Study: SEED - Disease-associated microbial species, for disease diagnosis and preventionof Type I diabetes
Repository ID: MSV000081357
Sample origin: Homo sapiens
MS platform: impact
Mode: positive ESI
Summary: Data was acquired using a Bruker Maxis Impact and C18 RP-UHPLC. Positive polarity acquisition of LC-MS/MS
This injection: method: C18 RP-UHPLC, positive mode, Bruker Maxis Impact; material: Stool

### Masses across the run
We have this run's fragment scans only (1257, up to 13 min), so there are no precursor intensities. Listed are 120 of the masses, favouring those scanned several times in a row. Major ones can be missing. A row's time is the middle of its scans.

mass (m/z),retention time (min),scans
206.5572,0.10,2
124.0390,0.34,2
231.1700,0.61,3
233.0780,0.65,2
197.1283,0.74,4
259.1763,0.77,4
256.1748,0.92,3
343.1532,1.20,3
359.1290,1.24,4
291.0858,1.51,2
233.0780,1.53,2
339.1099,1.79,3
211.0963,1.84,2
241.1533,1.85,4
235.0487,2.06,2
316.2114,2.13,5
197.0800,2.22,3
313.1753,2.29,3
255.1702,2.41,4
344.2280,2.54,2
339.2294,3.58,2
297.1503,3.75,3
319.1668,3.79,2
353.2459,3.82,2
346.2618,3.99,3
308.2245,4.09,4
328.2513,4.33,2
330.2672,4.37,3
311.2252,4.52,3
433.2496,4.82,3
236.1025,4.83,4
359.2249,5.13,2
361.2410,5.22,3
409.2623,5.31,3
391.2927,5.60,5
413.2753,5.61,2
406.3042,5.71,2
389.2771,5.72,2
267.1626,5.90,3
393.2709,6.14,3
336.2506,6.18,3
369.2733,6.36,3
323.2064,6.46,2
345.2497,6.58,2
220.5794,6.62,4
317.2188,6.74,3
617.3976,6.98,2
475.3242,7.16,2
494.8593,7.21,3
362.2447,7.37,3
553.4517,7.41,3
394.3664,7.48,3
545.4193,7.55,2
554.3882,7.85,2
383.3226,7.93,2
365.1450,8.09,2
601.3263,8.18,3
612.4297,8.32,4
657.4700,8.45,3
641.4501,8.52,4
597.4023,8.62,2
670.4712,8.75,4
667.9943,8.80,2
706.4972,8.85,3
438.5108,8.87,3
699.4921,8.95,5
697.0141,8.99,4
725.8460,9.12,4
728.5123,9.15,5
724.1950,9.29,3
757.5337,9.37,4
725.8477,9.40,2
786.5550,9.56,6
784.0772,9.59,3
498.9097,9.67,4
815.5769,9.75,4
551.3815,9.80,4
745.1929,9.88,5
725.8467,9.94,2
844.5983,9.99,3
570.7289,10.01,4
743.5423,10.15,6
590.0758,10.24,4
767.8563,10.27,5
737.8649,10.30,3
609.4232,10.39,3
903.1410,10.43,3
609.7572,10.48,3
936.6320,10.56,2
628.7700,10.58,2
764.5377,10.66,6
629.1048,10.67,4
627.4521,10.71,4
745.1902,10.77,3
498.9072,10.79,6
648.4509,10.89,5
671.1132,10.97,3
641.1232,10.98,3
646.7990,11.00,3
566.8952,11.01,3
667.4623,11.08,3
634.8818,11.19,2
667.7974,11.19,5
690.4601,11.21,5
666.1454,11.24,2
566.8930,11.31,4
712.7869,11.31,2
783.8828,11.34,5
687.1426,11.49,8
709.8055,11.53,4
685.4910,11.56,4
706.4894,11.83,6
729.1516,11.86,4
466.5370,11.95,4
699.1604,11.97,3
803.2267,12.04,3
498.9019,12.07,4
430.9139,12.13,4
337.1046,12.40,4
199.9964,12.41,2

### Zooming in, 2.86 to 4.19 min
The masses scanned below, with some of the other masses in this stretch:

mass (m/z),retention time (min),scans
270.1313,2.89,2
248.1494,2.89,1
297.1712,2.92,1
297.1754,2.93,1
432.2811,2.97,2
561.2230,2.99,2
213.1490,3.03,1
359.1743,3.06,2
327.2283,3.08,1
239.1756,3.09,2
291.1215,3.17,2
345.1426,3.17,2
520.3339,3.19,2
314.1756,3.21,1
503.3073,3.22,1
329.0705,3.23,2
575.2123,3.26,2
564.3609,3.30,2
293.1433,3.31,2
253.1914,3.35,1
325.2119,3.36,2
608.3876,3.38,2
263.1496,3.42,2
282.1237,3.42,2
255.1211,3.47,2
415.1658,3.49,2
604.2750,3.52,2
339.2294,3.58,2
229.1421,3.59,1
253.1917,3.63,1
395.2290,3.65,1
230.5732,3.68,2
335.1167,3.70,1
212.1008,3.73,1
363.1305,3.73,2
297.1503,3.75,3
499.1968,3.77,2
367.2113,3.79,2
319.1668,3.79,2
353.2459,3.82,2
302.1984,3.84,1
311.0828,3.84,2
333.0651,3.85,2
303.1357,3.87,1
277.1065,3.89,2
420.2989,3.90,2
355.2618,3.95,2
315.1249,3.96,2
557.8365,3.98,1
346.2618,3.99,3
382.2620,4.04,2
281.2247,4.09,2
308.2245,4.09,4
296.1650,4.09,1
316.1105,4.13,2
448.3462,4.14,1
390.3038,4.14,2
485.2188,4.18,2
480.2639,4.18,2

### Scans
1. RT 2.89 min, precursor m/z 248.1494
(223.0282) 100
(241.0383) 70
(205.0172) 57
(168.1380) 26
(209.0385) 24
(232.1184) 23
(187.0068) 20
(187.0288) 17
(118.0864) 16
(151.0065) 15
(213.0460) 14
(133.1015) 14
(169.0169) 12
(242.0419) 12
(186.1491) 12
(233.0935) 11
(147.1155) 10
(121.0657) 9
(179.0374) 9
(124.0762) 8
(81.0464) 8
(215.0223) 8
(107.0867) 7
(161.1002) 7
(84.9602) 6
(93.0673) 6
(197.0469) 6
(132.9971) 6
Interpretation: Best ion formula, uncertain: C11H22NO5+. This scan alone may not settle the call. Some main peaks are unassigned, so the spectrum may be mixed.

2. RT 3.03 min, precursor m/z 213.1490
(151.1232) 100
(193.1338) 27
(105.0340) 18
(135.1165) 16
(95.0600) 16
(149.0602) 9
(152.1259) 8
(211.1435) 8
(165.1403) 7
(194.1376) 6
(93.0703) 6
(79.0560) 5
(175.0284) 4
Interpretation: Best ion formula, uncertain: C12H21O3+. Some main peaks are unassigned, so the spectrum may be mixed.

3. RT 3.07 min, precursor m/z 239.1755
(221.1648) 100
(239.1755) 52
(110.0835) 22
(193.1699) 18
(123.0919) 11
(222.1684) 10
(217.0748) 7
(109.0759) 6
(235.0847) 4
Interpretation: Likely formula C13H22N2O2 ([M+H]+, ion C13H23N2O2+).
Fragment ions: m/z 109.0759 C6H9N2+; m/z 123.0919 C7H11N2+; m/z 193.1699 C12H21N2+; m/z 221.1648 C13H21N2O+; m/z 239.1755 C13H23N2O2+ (precursor)

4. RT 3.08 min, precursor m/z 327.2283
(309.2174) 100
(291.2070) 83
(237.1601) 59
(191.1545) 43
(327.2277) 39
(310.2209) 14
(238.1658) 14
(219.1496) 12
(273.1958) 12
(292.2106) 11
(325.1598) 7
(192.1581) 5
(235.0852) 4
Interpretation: Likely formula C17H30N2O4 ([M+H]+, ion C17H31N2O4+).
Fragment ions: m/z 191.1545 C12H19N2+; m/z 237.1601 C13H21N2O2+; m/z 273.1958 C17H25N2O+; m/z 291.2070 C17H27N2O2+; m/z 309.2174 C17H29N2O3+; m/z 327.2277 C17H31N2O4+ (precursor)

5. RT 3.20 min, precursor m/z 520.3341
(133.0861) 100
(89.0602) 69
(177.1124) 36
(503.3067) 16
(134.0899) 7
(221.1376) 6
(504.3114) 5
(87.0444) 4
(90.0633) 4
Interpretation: undecaethylene glycol, C22H46O12, [M+NH4]+, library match (level 2). SMILES OCCOCCOCCOCCOCCOCCOCCOCCOCCOCCOCCO. Belongs to Organic oxygen compounds / Organooxygen compounds.
Fragment ions: m/z 87.0444 C4H7O2+; m/z 89.0602 C4H9O2+ from *CCOCCO; m/z 133.0861 C6H13O3+ from *CCOCCOCCO; m/z 177.1124 C8H17O4+ from *CCOCCOCCOCCO; m/z 221.1376 C10H21O5+ from *CCOCCOCCOCCOCCO; m/z 503.3067 C22H47O12+

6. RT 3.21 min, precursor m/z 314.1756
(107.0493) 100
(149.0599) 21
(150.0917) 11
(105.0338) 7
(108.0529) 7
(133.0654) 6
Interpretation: Ion formula C19H24NO3+; adduct and structure open.
Fragment ions: m/z 105.0338 C7H5O+; m/z 107.0493 C7H7O+; m/z 133.0654 C9H9O+; m/z 149.0599 C9H9O2+; m/z 150.0917 C9H12NO+

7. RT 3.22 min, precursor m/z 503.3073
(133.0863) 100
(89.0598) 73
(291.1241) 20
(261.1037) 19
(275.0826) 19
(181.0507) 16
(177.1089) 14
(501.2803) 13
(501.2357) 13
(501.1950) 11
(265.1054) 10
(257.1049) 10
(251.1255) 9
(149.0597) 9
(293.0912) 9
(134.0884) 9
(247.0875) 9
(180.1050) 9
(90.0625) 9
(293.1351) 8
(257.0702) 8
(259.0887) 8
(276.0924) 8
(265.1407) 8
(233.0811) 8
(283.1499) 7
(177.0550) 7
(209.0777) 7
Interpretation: Elutes with scan 5, and together they fit one molecule, C22H46O12, as [M+NH4]+ there and [M+H]+ here. [M+H]+ of C22H46O12, probably undecaethylene glycol, OCCOCCOCCOCCOCCOCCOCCOCCOCCOCCOCCO. Likely class: Organooxygen compounds.
Fragment ions: m/z 89.0598 C4H9O2+ from *CCOCCO; m/z 133.0863 C6H13O3+ from *CCOCCOCCO; m/z 149.0597 C9H9O2+; m/z 177.0550 C10H9O3+; m/z 181.0507 C9H9O4+; m/z 233.0811 C13H13O4+; m/z 251.1255 C14H19O4+; m/z 257.1049 C12H17O6+; m/z 265.1054 C14H17O5+; m/z 265.1407 C15H21O4+
Chance of each structure for C22H46O12 [M+H]+: undecaethylene glycol, OCCOCCOCCOCCOCCOCCOCCOCCOCCOCCOCCO (0.85); none of these (0.15)

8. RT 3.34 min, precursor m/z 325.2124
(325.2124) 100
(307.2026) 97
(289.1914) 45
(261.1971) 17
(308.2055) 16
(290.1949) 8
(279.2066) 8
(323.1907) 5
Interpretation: Likely formula C17H28N2O4 ([M+H]+, ion C17H29N2O4+).
Fragment ions: m/z 261.1971 C16H25N2O+; m/z 279.2066 C16H27N2O2+; m/z 289.1914 C17H25N2O2+; m/z 307.2026 C17H27N2O3+; m/z 325.2124 C17H29N2O4+ (precursor)

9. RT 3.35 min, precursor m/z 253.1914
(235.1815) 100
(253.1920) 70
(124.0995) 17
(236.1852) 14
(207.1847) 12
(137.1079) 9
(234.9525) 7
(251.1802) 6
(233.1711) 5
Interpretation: Formula C14H24N2O2 ([M+H]+), rings plus double bonds: 4. No structure assigned.
Fragment ions: m/z 137.1079 C8H13N2+; m/z 207.1847 C13H23N2+; m/z 235.1815 C14H23N2O+; m/z 253.1920 C14H25N2O2+ (precursor)

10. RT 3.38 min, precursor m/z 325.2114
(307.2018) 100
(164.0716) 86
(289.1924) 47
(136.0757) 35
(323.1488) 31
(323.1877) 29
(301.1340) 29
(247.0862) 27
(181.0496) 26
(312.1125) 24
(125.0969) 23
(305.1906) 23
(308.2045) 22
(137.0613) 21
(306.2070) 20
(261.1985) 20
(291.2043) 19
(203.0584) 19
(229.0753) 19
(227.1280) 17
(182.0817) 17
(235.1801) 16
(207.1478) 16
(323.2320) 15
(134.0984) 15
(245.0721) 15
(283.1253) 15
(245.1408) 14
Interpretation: Mass differences fit H2O to 307.2018, 2 H2O to 289.1924. Candidate ion formulas, none certain: C17H29N2O4+ 0.87. The first would be C17H28N2O4 as [M+H]+. Assuming C17H29N2O4+: assigned product ions: 307.2018 C17H27N2O3+, 289.1924 C17H25N2O2+, 261.1985 C16H25N2O+, 235.1801 C14H23N2O+, 227.1280 C12H19O4+, 207.1478 C12H19N2O+, 182.0817 C9H12NO3+, 181.0496 C9H9O4+, 164.0716 C9H10NO2+, 137.0613 C8H9O2+, 136.0757 C8H10NO+, 125.0969 C8H13O+. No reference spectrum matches.

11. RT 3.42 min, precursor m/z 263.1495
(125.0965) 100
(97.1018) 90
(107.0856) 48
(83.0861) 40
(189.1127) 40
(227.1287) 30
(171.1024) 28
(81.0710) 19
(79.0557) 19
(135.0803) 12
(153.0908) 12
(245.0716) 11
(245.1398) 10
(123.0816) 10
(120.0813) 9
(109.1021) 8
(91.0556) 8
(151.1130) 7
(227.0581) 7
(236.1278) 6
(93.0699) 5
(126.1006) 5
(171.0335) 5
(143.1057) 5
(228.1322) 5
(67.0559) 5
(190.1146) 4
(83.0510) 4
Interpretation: Tentative: MG 9:1;O2 (C12H22O6, [M+H]+). The places of the oxygens and of any double bond are not determined. Belongs to monoacylglycerol.
Fragment ions: m/z 67.0559 C5H7+; m/z 79.0557 C6H7+; m/z 81.0710 C6H9+; m/z 83.0510 C5H7O+; m/z 83.0861 C6H11+; m/z 91.0556 C7H7+; m/z 93.0699 C7H9+; m/z 97.1018 C7H13+; m/z 107.0856 C8H11+; m/z 109.1021 C8H13+; m/z 125.0965 C8H13O+; m/z 135.0803 C9H11O+; m/z 143.1057 C8H15O2+; m/z 153.0908 C9H13O2+; m/z 171.1024 C9H15O3+; m/z 189.1127 C9H17O4+; m/z 227.1287 C12H19O4+; m/z 245.1398 C12H21O5+

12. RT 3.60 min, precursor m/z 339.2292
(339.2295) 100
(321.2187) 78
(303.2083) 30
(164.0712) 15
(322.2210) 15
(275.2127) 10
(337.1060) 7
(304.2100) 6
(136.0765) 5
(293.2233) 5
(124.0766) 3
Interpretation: Likely formula C18H30N2O4 ([M+H]+, ion C18H31N2O4+). Likely class: Fatty Acyls.
Fragment ions: m/z 124.0766 C7H10NO+; m/z 136.0765 C8H10NO+; m/z 164.0712 C9H10NO2+; m/z 275.2127 C17H27N2O+; m/z 293.2233 C17H29N2O2+; m/z 303.2083 C18H27N2O2+; m/z 321.2187 C18H29N2O3+; m/z 339.2295 C18H31N2O4+ (precursor)

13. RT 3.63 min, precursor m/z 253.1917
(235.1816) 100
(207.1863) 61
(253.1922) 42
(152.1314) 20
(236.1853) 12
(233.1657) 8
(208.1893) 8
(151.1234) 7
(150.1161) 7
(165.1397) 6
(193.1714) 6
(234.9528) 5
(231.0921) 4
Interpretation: Ion C14H25N2O2+; neutral C14H24N2O2, RDBE 4; structure open.
Fragment ions: m/z 151.1234 C9H15N2+; m/z 165.1397 C10H17N2+; m/z 193.1714 C12H21N2+; m/z 207.1863 C13H23N2+; m/z 235.1816 C14H23N2O+; m/z 253.1922 C14H25N2O2+ (precursor)

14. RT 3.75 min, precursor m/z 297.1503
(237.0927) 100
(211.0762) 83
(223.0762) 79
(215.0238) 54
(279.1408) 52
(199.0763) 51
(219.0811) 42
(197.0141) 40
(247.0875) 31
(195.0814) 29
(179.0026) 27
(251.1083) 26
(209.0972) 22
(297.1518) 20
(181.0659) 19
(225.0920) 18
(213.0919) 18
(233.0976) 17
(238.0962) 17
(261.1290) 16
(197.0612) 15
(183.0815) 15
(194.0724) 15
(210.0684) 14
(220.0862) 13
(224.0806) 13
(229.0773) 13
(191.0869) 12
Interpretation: Ion formula C19H21O3+; adduct and structure open.
Fragment ions: m/z 181.0659 C13H9O+; m/z 183.0815 C13H11O+; m/z 191.0869 C15H11+; m/z 195.0814 C14H11O+; m/z 197.0612 C13H9O2+; m/z 199.0763 C13H11O2+; m/z 209.0972 C15H13O+; m/z 211.0762 C14H11O2+; m/z 213.0919 C14H13O2+; m/z 219.0811 C16H11O+; m/z 223.0762 C15H11O2+; m/z 225.0920 C15H13O2+; m/z 233.0976 C17H13O+; m/z 237.0927 C16H13O2+; m/z 251.1083 C17H15O2+; m/z 261.1290 C19H17O+; m/z 279.1408 C19H19O2+; m/z 297.1518 C19H21O3+ (precursor)

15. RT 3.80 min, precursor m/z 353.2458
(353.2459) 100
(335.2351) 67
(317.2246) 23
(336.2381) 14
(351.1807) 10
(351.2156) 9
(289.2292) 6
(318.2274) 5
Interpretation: Likely formula C19H32N2O4 ([M+H]+, ion C19H33N2O4+). Likely class: Fatty Acyls.
Fragment ions: m/z 289.2292 C18H29N2O+; m/z 317.2246 C19H29N2O2+; m/z 335.2351 C19H31N2O3+; m/z 353.2459 C19H33N2O4+ (precursor)

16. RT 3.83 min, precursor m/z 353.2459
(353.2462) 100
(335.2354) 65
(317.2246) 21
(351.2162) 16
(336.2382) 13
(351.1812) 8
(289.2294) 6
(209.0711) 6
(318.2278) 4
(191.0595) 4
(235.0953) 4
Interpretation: Likely formula C19H32N2O4 ([M+H]+, ion C19H33N2O4+). Likely class: Fatty Acyls.
Fragment ions: m/z 289.2294 C18H29N2O+; m/z 317.2246 C19H29N2O2+; m/z 335.2354 C19H31N2O3+; m/z 353.2462 C19H33N2O4+ (precursor)

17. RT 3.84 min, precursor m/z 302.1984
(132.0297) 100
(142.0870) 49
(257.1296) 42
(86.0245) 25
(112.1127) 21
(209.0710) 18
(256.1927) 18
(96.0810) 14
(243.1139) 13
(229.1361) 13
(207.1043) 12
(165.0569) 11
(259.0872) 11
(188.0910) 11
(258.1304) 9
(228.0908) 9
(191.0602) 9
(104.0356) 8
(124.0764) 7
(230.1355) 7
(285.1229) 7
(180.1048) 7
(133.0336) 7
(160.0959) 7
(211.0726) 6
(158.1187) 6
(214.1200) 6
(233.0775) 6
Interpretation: Best ion formula, uncertain: C15H28NO5+.
Fragment ions: m/z 86.0245 C3H4NO2+; m/z 96.0810 C6H10N+; m/z 104.0356 C3H6NO3+; m/z 112.1127 C7H14N+; m/z 124.0764 C7H10NO+; m/z 132.0297 C4H6NO4+; m/z 142.0870 C7H12NO2+; m/z 158.1187 C8H16NO2+; m/z 160.0959 C7H14NO3+; m/z 188.0910 C8H14NO4+; m/z 256.1927 C14H26NO3+

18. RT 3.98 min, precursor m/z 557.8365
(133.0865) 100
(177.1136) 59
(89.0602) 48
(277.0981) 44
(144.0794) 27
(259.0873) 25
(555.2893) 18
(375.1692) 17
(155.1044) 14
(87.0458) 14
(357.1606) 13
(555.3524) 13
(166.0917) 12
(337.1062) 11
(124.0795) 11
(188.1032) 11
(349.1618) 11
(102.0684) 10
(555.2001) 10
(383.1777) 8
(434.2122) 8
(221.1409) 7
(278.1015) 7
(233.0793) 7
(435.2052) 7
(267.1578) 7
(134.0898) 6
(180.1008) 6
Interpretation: By mass alone: 89.0602 C4H9O2+, 87.0458 C4H7O2+. Possible markers: 89.0602 (polyethylene glycol unit). No formula scored well. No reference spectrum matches.

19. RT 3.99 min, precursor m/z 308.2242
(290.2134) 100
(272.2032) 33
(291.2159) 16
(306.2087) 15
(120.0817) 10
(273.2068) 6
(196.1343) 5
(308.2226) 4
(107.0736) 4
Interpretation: Ion formula C18H30NO3+; adduct and structure open.
Fragment ions: m/z 120.0817 C8H10N+; m/z 196.1343 C11H18NO2+; m/z 272.2032 C18H26NO+; m/z 290.2134 C18H28NO2+; m/z 308.2226 C18H30NO3+ (precursor)

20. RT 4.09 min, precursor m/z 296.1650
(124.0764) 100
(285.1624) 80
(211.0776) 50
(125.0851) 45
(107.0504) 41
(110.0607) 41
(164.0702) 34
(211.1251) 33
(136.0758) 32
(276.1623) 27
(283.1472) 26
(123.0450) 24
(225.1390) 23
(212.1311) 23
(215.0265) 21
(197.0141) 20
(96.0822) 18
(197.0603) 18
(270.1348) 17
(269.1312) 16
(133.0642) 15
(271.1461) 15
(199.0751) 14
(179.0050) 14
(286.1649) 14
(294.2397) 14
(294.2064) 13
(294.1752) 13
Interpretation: By mass alone: 96.0822 C6H10N+. No formula scored well. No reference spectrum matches.

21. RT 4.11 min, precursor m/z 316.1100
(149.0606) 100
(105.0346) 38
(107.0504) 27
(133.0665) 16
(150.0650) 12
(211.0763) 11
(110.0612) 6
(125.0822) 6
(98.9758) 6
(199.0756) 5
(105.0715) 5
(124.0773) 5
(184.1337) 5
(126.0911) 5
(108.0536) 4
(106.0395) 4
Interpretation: Best ion formula, uncertain: C19H16FNNaO+. Another ion of the same compound would help confirm this.
Fragment ions: m/z 105.0346 C7H5O+; m/z 107.0504 C7H7O+; m/z 110.0612 C6H8NO+; m/z 124.0773 C7H10NO+; m/z 126.0911 C7H12NO+; m/z 133.0665 C9H9O+

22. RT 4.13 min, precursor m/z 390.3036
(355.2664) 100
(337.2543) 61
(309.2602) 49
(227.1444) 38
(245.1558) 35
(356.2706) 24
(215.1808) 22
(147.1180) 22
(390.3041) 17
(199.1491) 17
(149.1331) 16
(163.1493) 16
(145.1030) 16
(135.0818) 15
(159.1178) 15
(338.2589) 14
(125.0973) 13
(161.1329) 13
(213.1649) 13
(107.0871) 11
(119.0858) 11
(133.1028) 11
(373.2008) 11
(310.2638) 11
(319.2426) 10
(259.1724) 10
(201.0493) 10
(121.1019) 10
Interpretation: Ion formula C24H40NO3+; adduct and structure open. Likely class: Steroids and steroid derivatives. This scan alone may not settle the call.
Fragment ions: m/z 107.0871 C8H11+; m/z 119.0858 C9H11+; m/z 121.1019 C9H13+; m/z 125.0973 C8H13O+; m/z 133.1028 C10H13+; m/z 135.0818 C9H11O+; m/z 145.1030 C11H13+; m/z 147.1180 C11H15+; m/z 149.1331 C11H17+; m/z 159.1178 C12H15+; m/z 161.1329 C12H17+; m/z 163.1493 C12H19+; m/z 199.1491 C15H19+; m/z 213.1649 C16H21+; m/z 215.1808 C16H23+; m/z 245.1558 C16H21O2+; m/z 259.1724 C17H23O2+; m/z 309.2602 C23H33+; m/z 319.2426 C24H31+; m/z 337.2543 C24H33O+; m/z 355.2664 C24H35O2+; m/z 390.3041 C24H40NO3+ (precursor)

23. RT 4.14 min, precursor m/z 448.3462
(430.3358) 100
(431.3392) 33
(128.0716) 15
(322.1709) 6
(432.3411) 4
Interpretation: Ion formula C27H46NO4+; adduct and structure open. Likely class: Steroids and steroid derivatives.
Fragment ions: m/z 128.0716 C6H10NO2+; m/z 430.3358 C27H44NO3+

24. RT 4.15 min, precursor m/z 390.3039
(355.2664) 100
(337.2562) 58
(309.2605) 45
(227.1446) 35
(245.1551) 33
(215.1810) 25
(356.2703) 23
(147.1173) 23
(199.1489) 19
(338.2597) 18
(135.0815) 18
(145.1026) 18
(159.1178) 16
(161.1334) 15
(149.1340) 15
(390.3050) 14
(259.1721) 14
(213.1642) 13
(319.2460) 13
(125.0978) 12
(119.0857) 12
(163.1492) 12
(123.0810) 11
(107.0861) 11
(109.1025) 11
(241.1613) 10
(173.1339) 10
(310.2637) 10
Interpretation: Ion formula C24H40NO3+; adduct and structure open. Likely class: Steroids and steroid derivatives.
Fragment ions: m/z 107.0861 C8H11+; m/z 109.1025 C8H13+; m/z 119.0857 C9H11+; m/z 123.0810 C8H11O+; m/z 125.0978 C8H13O+; m/z 135.0815 C9H11O+; m/z 145.1026 C11H13+; m/z 147.1173 C11H15+; m/z 149.1340 C11H17+; m/z 159.1178 C12H15+; m/z 161.1334 C12H17+; m/z 163.1492 C12H19+; m/z 173.1339 C13H17+; m/z 199.1489 C15H19+; m/z 213.1642 C16H21+; m/z 215.1810 C16H23+; m/z 245.1551 C16H21O2+; m/z 259.1721 C17H23O2+; m/z 309.2605 C23H33+; m/z 337.2562 C24H33O+; m/z 355.2664 C24H35O2+; m/z 390.3050 C24H40NO3+ (precursor)
Chance of each structure: CC(CCC(=O)O)C1CCC2C3=CCC4CCCCC4(C)C3CC(=O)C21C as [M+NH4]+ (in silico) (0.07); CC(CCC(=O)O)C1CCC2C3CCC4CC(N)CCC4(C)C3CC(=O)C12C as [M+H]+ (in silico) (0.03); none of these (0.90)

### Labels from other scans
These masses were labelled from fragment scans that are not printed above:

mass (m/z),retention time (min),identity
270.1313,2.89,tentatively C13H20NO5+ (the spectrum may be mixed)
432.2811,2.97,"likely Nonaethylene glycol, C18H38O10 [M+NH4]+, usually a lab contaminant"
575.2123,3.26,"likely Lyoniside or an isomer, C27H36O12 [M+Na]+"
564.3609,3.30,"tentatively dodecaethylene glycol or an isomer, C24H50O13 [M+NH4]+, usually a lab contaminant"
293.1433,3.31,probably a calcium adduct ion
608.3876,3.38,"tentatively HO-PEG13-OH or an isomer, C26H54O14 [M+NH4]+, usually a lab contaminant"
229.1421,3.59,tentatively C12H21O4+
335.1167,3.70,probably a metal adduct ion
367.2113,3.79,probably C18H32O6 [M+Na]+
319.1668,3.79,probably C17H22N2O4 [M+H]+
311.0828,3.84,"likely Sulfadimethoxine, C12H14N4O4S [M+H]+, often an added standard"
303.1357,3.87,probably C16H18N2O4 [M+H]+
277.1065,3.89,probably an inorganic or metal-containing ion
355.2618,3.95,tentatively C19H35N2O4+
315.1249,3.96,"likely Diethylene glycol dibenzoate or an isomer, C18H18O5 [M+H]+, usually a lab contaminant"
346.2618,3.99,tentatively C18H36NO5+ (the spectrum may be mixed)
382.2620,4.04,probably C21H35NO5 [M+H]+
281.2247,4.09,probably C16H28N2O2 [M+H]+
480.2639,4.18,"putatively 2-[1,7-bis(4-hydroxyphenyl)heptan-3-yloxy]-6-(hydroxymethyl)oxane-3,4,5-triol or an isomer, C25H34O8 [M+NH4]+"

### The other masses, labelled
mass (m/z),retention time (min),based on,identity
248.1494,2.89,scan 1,tentatively C11H22NO5+ (the spectrum may be mixed)
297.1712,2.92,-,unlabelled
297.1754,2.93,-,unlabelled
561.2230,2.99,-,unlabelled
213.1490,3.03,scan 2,tentatively C12H21O3+ (the spectrum may be mixed)
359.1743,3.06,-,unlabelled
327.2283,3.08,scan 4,probably C17H30N2O4 [M+H]+
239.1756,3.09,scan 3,probably C13H22N2O2 [M+H]+
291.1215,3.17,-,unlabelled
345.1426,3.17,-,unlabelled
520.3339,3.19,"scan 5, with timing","probably [M+NH4]+ of the molecule that gives 503.3073 (likely undecaethylene glycol), usually a lab contaminant"
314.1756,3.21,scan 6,C19H24NO3+
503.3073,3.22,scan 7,"likely undecaethylene glycol, C22H46O12 [M+H]+, usually a lab contaminant"
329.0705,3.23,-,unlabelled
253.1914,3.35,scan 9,probably C14H24N2O2 [M+H]+
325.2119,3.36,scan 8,probably C17H28N2O4 [M+H]+
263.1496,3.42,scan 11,"tentatively MG 9:1;O2 or an isomer, C12H22O6 [M+H]+"
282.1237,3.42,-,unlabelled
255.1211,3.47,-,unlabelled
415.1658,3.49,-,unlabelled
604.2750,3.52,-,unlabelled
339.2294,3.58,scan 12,probably C18H30N2O4 [M+H]+
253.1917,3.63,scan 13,C14H25N2O2+
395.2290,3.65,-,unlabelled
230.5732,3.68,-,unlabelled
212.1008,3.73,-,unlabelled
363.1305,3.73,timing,probably [M+2Na-H]+ of the molecule that gives 319.1668 (C17H22N2O4)
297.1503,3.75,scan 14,C19H21O3+
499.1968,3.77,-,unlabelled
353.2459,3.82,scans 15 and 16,probably C19H32N2O4 [M+H]+
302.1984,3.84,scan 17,tentatively C15H28NO5+
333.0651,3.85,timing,"probably [M+Na]+ of the molecule that gives 311.0828 (likely Sulfadimethoxine), often an added standard"
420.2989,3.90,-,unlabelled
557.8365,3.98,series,"probably an ethoxylated polymer, in a series 44.026 Da apart in neutral mass"
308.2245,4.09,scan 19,C18H30NO3+
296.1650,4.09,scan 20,unlabelled
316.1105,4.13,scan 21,tentatively C19H16FNNaO+
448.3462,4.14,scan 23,C27H46NO4+
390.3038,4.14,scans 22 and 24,probably C24H40NO3+
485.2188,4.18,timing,probably [M+Na]+ of the molecule that gives 480.2639 (C25H34O8)

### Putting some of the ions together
- At 3.22 min, 2 masses probably come from one molecule, likely undecaethylene glycol (C22H46O12), usually a lab contaminant: 503.3073 [M+H]+ and 520.3339 [M+NH4]+.
- At 3.79 min, 2 masses probably come from one molecule, C17H22N2O4: 319.1668 [M+H]+ and 363.1305 [M+2Na-H]+.
- At 3.84 min, 2 masses probably come from one molecule, likely Sulfadimethoxine (C12H14N4O4S), often an added standard: 311.0828 [M+H]+ and 333.0651 [M+Na]+.
- At 4.18 min, 2 masses probably come from one molecule, putatively 2-[1,7-bis(4-hydroxyphenyl)heptan-3-yloxy]-6-(hydroxymethyl)oxane-3,4,5-triol or an isomer (C25H34O8): 480.2639 [M+NH4]+ and 485.2188 [M+Na]+.